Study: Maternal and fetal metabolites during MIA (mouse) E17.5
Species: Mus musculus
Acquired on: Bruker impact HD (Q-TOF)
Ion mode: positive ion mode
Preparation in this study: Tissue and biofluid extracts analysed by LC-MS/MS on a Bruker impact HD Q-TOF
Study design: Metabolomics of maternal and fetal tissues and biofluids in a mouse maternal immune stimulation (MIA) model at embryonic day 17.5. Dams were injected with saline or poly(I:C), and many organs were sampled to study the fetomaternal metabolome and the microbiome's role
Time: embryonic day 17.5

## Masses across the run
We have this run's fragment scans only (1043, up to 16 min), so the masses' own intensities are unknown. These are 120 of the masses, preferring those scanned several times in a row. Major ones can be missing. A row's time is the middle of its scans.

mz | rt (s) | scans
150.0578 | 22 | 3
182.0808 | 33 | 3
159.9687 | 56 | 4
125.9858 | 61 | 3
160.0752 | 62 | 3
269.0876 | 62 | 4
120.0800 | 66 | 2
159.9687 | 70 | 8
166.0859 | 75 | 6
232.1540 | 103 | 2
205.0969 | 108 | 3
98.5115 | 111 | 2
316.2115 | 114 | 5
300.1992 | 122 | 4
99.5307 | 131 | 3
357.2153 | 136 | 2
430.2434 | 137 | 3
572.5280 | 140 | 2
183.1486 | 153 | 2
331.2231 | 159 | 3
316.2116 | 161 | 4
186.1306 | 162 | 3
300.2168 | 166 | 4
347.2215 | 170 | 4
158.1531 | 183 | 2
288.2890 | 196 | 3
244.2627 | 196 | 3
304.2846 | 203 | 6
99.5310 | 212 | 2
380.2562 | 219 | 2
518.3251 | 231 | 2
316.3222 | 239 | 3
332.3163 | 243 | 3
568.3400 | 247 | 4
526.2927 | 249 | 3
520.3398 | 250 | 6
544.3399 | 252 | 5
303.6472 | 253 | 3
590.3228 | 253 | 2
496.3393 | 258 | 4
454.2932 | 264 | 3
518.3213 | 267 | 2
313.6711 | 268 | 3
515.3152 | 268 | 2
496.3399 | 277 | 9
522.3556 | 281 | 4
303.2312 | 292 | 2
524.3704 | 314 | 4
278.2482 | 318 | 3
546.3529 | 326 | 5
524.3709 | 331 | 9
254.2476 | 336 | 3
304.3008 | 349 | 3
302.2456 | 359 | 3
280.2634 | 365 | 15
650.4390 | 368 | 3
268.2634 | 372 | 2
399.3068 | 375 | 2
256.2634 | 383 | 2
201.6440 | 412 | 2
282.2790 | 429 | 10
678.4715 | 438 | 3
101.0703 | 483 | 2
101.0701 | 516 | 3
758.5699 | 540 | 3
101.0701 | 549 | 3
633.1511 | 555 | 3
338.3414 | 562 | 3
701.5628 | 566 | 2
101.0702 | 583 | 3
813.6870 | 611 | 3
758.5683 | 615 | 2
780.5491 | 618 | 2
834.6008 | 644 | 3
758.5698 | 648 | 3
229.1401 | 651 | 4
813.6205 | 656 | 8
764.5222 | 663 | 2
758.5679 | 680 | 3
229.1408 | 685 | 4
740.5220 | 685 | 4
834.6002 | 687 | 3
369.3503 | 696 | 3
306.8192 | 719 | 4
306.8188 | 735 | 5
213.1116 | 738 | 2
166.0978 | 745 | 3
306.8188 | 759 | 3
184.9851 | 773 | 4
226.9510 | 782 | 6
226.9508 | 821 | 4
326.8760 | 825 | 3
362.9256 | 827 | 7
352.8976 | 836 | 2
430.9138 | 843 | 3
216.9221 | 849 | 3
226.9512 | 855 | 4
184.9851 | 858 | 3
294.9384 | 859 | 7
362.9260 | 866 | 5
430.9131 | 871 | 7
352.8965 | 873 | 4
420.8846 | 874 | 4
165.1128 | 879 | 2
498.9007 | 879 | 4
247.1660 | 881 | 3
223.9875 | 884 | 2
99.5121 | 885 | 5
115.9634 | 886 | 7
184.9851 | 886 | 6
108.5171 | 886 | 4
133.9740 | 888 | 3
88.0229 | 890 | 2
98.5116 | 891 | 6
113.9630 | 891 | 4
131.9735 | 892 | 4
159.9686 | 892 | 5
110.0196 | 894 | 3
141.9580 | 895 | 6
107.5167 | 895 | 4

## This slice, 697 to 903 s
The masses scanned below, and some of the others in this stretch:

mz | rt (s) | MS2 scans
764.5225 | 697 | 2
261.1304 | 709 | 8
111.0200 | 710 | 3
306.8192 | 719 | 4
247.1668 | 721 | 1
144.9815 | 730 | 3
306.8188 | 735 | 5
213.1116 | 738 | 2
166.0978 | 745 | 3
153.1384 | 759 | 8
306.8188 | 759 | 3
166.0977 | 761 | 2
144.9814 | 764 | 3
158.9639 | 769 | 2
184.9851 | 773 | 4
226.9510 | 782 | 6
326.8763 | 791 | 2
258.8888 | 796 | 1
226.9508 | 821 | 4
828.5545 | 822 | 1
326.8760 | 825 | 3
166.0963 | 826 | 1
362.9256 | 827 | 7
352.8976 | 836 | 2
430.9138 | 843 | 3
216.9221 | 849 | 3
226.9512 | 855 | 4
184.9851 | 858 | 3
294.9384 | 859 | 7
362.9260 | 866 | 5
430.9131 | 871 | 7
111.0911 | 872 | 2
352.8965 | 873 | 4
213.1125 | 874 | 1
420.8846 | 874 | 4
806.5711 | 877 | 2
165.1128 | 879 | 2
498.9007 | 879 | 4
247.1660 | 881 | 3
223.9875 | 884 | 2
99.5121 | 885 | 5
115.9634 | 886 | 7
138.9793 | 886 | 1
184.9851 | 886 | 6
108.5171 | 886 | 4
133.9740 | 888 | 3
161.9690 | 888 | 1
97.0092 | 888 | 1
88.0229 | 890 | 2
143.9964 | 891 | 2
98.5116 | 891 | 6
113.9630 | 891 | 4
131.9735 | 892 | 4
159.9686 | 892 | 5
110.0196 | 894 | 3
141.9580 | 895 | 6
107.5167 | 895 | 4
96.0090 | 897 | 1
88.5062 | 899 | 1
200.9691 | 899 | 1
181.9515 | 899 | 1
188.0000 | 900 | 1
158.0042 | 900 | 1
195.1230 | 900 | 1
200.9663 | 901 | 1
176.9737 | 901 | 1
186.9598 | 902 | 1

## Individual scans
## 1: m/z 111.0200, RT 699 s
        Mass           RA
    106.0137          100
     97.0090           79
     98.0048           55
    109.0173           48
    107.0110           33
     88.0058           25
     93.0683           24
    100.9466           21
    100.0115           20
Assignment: Ion formula probably C2H8O3P+. A better scan would help confirm this. Much of the strong signal is not assigned to this ion.

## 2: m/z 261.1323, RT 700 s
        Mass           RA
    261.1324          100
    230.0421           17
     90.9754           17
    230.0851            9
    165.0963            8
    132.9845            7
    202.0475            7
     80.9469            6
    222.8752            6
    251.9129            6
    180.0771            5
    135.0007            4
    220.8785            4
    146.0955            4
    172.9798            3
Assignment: Likely inorganic or metal-containing ion. A better scan would help confirm this. Confidence 0.68.

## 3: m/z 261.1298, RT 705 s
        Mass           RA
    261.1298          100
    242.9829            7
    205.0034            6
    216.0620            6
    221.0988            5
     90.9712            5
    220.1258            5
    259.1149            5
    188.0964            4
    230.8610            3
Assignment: Likely inorganic or metal-containing ion. A better scan would help confirm this. Confidence 0.66.

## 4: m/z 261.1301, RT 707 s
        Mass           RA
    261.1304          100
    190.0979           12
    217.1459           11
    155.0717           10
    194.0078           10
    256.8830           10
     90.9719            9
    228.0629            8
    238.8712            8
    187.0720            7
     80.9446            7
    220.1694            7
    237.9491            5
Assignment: Likely inorganic or metal-containing ion. A better scan would help confirm this. Confidence 0.69.

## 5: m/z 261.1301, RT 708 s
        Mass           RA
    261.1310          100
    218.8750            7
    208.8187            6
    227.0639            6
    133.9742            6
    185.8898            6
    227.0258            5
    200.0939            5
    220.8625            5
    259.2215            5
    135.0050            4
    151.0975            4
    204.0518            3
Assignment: Likely inorganic or metal-containing ion. A better scan would help confirm this. Confidence 0.68.

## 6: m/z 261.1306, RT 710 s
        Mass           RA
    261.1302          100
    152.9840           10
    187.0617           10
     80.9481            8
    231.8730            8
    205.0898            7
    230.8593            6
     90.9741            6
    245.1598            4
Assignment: Likely inorganic or metal-containing ion. A better scan would help confirm this. Confidence 0.72.

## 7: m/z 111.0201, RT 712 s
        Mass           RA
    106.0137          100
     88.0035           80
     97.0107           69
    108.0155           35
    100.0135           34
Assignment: Ion formula probably C2H8O3P+.

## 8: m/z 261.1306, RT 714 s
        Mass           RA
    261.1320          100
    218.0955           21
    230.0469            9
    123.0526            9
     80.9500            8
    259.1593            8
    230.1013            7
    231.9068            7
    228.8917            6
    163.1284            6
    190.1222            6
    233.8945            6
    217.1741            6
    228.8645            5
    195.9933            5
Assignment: Likely inorganic or metal-containing ion. A better scan would help confirm this. Confidence 0.71.

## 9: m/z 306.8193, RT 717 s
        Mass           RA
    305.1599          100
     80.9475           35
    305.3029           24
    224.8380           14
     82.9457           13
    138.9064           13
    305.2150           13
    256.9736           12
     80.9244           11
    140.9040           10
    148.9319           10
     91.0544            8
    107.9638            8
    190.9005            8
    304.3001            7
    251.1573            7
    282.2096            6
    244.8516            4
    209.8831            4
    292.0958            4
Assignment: Likely inorganic or metal-containing ion. A better scan would help confirm this. Confidence 0.77.

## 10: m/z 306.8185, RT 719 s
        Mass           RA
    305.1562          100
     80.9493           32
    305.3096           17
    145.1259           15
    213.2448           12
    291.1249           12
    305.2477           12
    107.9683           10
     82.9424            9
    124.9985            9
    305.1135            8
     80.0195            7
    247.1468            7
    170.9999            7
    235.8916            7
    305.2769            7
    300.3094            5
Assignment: Likely inorganic or metal-containing ion. A better scan would help confirm this. Confidence 0.75.

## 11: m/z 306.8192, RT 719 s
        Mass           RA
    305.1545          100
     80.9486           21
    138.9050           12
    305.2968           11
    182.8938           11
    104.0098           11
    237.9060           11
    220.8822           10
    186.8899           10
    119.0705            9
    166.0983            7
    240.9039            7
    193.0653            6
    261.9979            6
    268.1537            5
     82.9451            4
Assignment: Likely inorganic or metal-containing ion. A better scan would help confirm this. Confidence 0.78.

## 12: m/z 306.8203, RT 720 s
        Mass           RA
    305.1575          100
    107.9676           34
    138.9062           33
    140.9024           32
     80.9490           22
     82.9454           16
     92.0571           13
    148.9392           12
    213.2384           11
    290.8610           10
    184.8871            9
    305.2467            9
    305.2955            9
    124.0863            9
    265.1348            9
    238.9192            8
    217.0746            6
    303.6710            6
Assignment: Likely inorganic or metal-containing ion. A better scan would help confirm this. Confidence 0.78.

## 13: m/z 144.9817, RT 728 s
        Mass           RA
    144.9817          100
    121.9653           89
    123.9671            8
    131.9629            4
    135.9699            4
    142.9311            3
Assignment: Ion formula probably C2H7ClO3P+. A better scan would help confirm this.

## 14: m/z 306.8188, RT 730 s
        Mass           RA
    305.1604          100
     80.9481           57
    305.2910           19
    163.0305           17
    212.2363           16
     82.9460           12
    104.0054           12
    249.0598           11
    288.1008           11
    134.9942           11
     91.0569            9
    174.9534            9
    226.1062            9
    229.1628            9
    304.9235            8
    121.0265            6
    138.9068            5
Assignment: Likely inorganic or metal-containing ion. A better scan would help confirm this. Confidence 0.78.

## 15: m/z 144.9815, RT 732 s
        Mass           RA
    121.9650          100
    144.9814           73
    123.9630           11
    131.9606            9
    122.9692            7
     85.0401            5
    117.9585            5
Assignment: Likely inorganic or metal-containing ion. Confidence 0.80.

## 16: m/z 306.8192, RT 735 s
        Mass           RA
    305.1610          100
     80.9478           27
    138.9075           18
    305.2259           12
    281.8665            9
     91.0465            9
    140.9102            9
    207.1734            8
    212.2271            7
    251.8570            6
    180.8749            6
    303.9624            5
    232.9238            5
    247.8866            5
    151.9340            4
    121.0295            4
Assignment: Likely inorganic or metal-containing ion. A better scan would help confirm this. Confidence 0.77.

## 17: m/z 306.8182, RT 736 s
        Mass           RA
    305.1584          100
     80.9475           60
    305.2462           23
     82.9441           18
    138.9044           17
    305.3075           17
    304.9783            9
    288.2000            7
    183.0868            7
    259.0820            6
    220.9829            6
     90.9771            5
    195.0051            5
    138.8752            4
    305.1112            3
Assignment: Likely inorganic or metal-containing ion. A better scan would help confirm this. Confidence 0.75.

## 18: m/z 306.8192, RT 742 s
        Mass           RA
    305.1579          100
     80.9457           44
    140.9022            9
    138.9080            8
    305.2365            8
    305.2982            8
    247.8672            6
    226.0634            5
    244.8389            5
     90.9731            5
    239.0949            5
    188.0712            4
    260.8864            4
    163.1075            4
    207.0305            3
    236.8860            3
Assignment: Likely inorganic or metal-containing ion. A better scan would help confirm this. Confidence 0.77.

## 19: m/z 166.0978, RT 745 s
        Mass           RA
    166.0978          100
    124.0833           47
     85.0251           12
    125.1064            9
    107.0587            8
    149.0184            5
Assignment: Ion formula probably C8H12N3O+. A better scan would help confirm this.

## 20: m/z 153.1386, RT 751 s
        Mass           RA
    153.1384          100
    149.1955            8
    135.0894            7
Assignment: Ion formula probably C9H17N2+. A better scan would help confirm this.

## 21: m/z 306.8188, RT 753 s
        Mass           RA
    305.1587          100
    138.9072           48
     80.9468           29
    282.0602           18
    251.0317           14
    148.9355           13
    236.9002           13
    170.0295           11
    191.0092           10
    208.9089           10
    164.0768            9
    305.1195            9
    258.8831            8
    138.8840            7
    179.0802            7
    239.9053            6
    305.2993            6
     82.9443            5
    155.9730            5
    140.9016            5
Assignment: Likely inorganic or metal-containing ion. A better scan would help confirm this. Confidence 0.76.

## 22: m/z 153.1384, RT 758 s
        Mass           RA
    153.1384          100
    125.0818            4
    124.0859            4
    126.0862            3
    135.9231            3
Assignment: Ion formula probably C9H17N2+.

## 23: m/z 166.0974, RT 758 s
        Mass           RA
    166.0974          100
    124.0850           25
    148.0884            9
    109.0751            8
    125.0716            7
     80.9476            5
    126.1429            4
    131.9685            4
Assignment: Ion formula probably C8H12N3O+. A better scan would help confirm this.

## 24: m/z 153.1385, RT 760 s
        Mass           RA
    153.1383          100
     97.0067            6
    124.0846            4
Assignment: Ion formula probably C9H17N2+. A better scan would help confirm this.

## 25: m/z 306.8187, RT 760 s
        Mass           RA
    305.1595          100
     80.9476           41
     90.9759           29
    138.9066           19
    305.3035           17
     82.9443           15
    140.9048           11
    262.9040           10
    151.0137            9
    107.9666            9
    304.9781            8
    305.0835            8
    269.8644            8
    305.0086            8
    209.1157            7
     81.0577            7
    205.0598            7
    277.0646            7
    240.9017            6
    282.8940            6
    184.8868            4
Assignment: Likely inorganic or metal-containing ion. A better scan would help confirm this. Confidence 0.75.

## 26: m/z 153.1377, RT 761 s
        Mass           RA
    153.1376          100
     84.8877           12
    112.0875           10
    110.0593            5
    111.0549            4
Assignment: Ion formula probably C9H17N2+. A better scan would help confirm this.

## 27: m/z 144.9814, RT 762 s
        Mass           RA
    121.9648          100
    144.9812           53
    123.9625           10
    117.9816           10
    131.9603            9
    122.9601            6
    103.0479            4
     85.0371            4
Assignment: Likely inorganic or metal-containing ion. Confidence 0.80.

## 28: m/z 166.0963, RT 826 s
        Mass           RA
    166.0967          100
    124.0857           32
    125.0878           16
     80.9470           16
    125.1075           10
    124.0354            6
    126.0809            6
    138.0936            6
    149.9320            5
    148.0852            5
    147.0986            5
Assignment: Ion formula probably C8H12N3O+. A better scan would help confirm this.

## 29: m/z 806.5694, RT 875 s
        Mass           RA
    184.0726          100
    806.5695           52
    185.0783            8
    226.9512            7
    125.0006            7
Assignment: C46H81NO8P+; most likely C46H80NO8P as [M+H]+. No structure assigned. Confidence 0.90.
Peaks: 806.5695: C46H81NO8P+ (precursor) | 184.0726: C5H15NO4P+ | 125.0006: C2H6O4P+

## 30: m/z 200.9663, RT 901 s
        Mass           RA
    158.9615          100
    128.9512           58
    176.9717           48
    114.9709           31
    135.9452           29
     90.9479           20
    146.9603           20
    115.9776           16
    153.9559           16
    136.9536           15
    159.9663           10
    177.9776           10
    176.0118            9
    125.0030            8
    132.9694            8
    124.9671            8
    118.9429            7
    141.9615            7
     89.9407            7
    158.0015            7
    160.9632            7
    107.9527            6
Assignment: Likely inorganic or metal-containing ion. Confidence 0.80.

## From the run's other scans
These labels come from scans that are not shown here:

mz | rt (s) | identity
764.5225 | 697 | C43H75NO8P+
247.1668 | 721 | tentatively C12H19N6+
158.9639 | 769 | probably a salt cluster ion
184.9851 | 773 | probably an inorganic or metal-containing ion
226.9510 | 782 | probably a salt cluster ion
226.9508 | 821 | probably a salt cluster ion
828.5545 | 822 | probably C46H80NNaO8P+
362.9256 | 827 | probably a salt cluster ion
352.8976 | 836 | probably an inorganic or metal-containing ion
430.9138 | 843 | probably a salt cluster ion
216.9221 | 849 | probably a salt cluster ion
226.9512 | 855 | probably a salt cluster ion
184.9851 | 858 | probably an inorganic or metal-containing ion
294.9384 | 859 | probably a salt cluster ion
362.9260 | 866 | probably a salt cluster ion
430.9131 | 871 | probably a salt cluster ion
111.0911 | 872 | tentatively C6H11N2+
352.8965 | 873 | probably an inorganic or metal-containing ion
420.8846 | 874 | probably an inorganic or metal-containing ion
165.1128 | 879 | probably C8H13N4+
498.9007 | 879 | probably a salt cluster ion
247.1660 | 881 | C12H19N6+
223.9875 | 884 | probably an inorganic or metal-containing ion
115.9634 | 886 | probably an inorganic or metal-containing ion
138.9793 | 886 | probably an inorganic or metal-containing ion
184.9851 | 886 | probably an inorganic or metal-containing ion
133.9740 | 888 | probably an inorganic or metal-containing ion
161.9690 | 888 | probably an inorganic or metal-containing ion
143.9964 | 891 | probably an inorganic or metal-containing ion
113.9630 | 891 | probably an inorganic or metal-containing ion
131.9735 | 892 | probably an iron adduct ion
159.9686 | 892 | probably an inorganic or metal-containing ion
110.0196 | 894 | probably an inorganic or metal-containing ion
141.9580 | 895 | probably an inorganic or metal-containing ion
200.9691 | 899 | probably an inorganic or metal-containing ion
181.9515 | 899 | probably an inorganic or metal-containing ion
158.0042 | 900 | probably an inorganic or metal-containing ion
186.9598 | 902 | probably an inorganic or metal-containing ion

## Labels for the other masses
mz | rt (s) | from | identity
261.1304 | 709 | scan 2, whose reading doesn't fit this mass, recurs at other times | unlabelled (perhaps background, or a peak's tail)
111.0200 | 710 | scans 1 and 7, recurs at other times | tentatively C2H8O3P+ (the spectrum may be mixed) (perhaps background, or a peak's tail)
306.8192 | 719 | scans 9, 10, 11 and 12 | probably an inorganic or metal-containing ion
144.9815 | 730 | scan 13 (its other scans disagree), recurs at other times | tentatively C2H7ClO3P+ (perhaps background, or a peak's tail)
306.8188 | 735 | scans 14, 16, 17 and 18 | probably an inorganic or metal-containing ion
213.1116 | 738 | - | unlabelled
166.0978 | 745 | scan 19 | tentatively C8H12N3O+
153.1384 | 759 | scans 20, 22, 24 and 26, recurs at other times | tentatively C9H17N2+ (perhaps background, or a peak's tail)
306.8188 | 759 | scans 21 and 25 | probably an inorganic or metal-containing ion
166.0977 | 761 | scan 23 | tentatively C8H12N3O+
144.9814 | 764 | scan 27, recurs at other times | probably an inorganic or metal-containing ion (perhaps background, or a peak's tail)
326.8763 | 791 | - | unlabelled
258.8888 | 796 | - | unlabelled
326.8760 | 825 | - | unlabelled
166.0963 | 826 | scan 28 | tentatively C8H12N3O+
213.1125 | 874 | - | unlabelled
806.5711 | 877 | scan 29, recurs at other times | probably C46H80NO8P [M+H]+ (perhaps background, or a peak's tail)
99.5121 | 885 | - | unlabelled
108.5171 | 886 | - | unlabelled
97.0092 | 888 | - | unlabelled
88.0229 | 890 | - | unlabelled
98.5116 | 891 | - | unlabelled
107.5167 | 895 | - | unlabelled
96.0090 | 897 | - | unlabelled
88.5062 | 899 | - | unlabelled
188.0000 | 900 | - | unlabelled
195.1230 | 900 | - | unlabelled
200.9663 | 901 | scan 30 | probably an inorganic or metal-containing ion
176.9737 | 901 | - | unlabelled